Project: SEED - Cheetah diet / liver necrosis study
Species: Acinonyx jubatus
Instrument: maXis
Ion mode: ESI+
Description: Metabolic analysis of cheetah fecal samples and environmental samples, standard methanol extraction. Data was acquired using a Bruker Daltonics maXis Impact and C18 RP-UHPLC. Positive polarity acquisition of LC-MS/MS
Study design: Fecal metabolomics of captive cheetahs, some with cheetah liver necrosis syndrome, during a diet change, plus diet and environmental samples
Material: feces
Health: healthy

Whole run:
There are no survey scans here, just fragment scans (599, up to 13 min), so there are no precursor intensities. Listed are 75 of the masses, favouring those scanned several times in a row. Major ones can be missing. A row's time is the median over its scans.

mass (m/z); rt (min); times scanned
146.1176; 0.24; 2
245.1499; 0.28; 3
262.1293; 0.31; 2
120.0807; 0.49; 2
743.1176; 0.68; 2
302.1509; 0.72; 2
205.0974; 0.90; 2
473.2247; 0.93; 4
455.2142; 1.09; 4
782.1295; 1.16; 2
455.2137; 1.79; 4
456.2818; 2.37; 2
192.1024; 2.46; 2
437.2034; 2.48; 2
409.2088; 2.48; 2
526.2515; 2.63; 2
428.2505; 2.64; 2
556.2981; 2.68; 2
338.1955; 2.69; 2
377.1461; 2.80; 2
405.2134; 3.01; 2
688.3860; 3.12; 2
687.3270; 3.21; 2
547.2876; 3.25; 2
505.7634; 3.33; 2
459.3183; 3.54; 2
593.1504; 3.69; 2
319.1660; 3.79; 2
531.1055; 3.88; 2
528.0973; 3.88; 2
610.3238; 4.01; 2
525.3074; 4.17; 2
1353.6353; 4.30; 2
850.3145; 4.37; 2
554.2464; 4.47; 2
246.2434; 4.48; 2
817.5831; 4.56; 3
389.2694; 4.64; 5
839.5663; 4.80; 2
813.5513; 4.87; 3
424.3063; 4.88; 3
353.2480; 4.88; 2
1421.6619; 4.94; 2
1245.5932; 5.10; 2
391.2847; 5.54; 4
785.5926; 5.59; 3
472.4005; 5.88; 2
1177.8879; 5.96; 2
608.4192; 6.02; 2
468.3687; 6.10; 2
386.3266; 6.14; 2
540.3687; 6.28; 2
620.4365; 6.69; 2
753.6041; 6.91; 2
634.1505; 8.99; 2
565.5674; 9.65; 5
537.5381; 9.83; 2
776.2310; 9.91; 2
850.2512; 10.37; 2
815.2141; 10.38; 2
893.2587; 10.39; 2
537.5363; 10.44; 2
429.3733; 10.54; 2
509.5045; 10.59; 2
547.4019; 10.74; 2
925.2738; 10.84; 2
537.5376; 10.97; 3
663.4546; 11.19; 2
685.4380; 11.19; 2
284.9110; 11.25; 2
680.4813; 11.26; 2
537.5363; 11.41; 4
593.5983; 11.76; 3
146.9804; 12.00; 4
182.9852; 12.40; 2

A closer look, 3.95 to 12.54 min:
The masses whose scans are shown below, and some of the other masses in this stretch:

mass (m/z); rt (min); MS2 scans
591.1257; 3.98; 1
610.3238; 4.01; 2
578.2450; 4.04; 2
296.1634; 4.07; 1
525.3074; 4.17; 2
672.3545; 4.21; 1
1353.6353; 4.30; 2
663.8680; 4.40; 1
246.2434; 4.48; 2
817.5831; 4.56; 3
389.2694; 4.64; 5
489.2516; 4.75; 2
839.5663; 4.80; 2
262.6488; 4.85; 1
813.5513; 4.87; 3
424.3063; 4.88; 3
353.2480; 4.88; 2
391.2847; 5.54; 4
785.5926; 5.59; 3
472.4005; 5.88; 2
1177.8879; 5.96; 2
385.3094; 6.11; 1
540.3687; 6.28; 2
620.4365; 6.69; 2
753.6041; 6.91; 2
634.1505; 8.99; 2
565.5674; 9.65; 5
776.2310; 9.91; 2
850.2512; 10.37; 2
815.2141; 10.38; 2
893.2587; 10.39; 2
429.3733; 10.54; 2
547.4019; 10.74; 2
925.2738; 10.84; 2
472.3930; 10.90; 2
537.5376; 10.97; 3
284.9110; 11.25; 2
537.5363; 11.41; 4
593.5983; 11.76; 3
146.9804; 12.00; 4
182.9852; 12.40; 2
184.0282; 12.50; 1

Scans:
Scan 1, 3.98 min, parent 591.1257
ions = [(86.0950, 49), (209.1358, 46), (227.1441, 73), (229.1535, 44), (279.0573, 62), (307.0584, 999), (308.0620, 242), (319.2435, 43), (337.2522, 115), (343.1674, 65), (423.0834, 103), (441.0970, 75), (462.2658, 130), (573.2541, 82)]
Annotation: Best ion formula, uncertain: C32H24NaO10+.
Assigned peaks:
  m/z 307.0584 C16H12NaO5+
  m/z 423.0834 C24H16NaO6+ (C8H8O4 lost)
  m/z 441.0970 C26H17O7+ (C6H7NaO3 lost)

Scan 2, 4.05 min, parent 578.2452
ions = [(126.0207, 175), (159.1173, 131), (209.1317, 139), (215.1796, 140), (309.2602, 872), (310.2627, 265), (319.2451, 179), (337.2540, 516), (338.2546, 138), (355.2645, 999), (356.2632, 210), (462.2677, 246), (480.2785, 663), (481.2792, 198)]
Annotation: C26H44NO9S2+; most likely C26H43NO9S2 as [M+H]+. No structure assigned.
Candidates for C26H43NO9S2 [M+H]+, with the chance of each:
  CC(CCC(=O)NCCS(=O)(=O)O)C1CCC2C3CCC4CC(OS(=O)(=O)O)CCC4(C)C3CC(=O)C12C (in silico): 0.15
  not listed: 0.85
Assigned peaks:
  m/z 159.1173 C12H15+
  m/z 209.1317 C16H17+
  m/z 215.1796 C16H23+
  m/z 309.2602 C20H37S+
  m/z 319.2451 C21H35S+
  m/z 337.2540 C24H33O+
  m/z 355.2645 C24H35O2+
  m/z 356.2632 C20H38NO2S+
  m/z 480.2785 C26H42NO5S+ (H2O4S lost)

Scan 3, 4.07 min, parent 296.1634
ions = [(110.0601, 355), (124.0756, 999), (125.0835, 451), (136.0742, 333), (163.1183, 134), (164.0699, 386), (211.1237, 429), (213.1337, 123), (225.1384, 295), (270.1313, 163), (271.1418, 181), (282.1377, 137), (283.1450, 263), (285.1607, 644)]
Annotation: By mass alone: 124.0756 C7H10NO+, 110.0601 C6H8NO+.

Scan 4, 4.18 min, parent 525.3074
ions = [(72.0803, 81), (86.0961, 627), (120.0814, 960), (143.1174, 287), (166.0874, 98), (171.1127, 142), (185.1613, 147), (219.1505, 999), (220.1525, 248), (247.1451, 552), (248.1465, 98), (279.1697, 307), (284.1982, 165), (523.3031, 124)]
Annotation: C29H41N4O5+; most likely C29H40N4O5 as [M+H]+. No structure assigned.
Candidates for C29H40N4O5 [M+H]+, with the chance of each:
  CC(C)CC(NC(=O)C(NC(=O)C(N)Cc1ccccc1)C(C)C)C(=O)NC(Cc1ccccc1)C(=O)O (in silico): 0.18
  CCC(C)C(NC(=O)C(NC(=O)C(N)Cc1ccccc1)C(C)C)C(=O)NC(Cc1ccccc1)C(=O)O (in silico): 0.05
  not listed: 0.77
Assigned peaks:
  m/z 72.0803 C4H10N+
  m/z 86.0961 C5H12N+
  m/z 120.0814 C8H10N+
  m/z 143.1174 C7H15N2O+
  m/z 171.1127 C8H15N2O2+
  m/z 247.1451 C14H19N2O2+
  m/z 279.1697 C15H23N2O3+

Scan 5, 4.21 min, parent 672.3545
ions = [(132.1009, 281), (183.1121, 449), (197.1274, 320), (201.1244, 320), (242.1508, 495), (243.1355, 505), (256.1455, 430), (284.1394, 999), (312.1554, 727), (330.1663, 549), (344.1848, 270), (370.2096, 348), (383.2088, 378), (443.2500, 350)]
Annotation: No annotation.

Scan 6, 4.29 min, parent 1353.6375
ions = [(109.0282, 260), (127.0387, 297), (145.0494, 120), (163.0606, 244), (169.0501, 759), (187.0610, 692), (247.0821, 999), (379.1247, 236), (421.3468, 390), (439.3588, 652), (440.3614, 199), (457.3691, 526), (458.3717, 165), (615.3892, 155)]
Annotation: Best ion formula, uncertain: C63H101O31+.
Assigned peaks:
  m/z 109.0282 C6H5O2+
  m/z 127.0387 C6H7O3+
  m/z 145.0494 C6H9O4+
  m/z 163.0606 C6H11O5+
  m/z 169.0501 C8H9O4+
  m/z 187.0610 C8H11O5+
  m/z 247.0821 C10H15O7+
  m/z 379.1247 C15H23O11+
  m/z 421.3468 C30H45O+
  m/z 439.3588 C30H47O2+
  m/z 457.3691 C30H49O3+

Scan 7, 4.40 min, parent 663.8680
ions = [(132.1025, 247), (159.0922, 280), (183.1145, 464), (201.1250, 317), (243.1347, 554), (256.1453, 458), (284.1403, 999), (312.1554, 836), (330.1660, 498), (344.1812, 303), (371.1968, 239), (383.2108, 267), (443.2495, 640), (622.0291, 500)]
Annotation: By mass alone: 159.0922 C10H11N2+, 132.1025 C6H14NO2+.

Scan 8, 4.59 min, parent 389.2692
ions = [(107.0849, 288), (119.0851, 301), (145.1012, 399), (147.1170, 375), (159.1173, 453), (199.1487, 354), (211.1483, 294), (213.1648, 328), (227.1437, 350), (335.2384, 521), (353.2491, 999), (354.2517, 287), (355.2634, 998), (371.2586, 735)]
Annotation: The ion is C24H37O4+. Class: Steroids and steroid derivatives.
Assigned peaks:
  m/z 107.0849 C8H11+
  m/z 119.0851 C9H11+
  m/z 145.1012 C11H13+
  m/z 147.1170 C11H15+
  m/z 159.1173 C12H15+
  m/z 199.1487 C15H19+ (C9H18O4 lost)
  m/z 211.1483 C16H19+ (C8H18O4 lost)
  m/z 213.1648 C16H21+ (C8H16O4 lost)
  m/z 227.1437 C16H19O+ (C8H18O3 lost)
  m/z 371.2586 C24H35O3+ (H2O lost)

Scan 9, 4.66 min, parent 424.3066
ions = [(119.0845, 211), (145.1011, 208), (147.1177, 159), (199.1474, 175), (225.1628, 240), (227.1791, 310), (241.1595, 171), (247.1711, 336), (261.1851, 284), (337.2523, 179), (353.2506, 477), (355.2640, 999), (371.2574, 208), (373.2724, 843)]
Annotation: Best ion formula, uncertain: C24H42NO5+.

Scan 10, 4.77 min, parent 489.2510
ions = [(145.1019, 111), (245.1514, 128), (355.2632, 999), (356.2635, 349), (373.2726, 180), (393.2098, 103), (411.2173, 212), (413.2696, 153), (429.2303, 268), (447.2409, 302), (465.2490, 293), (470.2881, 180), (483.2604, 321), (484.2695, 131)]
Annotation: Best ion formula, uncertain: C24H41O8S+. A better scan would help confirm this.

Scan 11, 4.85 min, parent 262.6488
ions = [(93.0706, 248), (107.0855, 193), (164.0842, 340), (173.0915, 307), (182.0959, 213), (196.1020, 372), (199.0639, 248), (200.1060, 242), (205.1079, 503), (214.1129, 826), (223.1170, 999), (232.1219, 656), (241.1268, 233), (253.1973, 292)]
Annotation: No confident match or formula.

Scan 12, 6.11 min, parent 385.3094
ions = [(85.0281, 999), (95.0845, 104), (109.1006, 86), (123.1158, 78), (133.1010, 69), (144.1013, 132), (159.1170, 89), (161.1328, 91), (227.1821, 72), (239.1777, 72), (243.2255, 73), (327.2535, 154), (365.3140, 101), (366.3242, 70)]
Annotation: Best ion formula, uncertain: C26H41O2+. A better scan would help confirm this.
Assigned peaks:
  m/z 85.0281 C4H5O2+
  m/z 109.1006 C8H13+
  m/z 133.1010 C10H13+
  m/z 159.1170 C12H15+
  m/z 161.1328 C12H17+

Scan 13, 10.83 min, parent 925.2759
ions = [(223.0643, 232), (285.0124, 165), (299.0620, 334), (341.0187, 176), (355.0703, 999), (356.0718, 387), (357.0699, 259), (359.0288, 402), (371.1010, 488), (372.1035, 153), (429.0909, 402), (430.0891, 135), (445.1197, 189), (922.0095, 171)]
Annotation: Reads as siloxane background ion.

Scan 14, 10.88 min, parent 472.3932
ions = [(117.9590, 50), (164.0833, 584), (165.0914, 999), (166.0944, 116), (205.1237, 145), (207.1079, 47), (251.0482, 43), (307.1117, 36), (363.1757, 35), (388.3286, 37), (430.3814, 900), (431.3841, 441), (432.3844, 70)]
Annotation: Losses from the precursor: C2H2O to 430.3814. By mass alone: 165.0914 C10H13O2+.

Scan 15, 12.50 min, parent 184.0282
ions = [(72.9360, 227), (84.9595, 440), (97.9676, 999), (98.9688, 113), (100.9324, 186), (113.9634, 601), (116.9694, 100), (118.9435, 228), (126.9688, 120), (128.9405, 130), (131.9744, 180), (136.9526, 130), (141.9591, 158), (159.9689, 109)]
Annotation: Reads as inorganic or metal-containing ion.

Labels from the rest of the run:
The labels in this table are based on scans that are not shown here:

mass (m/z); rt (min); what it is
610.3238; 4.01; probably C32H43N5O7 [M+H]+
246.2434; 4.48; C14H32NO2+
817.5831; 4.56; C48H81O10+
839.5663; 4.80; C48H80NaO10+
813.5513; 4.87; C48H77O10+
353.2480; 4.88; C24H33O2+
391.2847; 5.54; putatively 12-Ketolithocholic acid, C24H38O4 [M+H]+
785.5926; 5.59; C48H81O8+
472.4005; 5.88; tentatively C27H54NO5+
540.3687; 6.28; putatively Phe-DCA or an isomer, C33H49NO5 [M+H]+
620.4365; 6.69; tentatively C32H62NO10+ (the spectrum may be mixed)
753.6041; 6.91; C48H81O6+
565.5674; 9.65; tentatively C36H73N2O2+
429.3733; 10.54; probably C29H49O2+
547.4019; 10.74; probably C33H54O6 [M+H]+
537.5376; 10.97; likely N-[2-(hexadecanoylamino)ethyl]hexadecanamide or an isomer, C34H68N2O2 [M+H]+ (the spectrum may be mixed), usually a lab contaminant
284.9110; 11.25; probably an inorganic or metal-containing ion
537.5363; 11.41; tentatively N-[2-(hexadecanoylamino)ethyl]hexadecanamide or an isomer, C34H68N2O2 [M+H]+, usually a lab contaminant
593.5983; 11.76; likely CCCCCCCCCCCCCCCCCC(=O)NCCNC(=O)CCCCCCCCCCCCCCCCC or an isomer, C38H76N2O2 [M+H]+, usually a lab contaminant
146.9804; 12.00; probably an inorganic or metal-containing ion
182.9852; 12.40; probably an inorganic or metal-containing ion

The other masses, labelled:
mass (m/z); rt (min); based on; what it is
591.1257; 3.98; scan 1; tentatively C32H24NaO10+
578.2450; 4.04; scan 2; probably C26H43NO9S2 [M+H]+
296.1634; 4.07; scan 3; no label
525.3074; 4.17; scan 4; probably C29H40N4O5 [M+H]+
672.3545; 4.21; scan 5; no label
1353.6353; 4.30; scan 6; tentatively C63H101O31+
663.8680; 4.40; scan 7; no label
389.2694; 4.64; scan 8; C24H37O4+
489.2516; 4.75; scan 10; tentatively C24H41O8S+
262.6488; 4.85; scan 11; no label
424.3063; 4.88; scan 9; tentatively C24H42NO5+
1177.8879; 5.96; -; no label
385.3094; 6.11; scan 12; tentatively C26H41O2+
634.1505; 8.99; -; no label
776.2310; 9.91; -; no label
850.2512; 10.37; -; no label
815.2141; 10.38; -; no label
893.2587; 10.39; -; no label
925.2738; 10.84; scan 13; probably a siloxane background ion
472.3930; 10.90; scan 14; no label
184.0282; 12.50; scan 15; probably an inorganic or metal-containing ion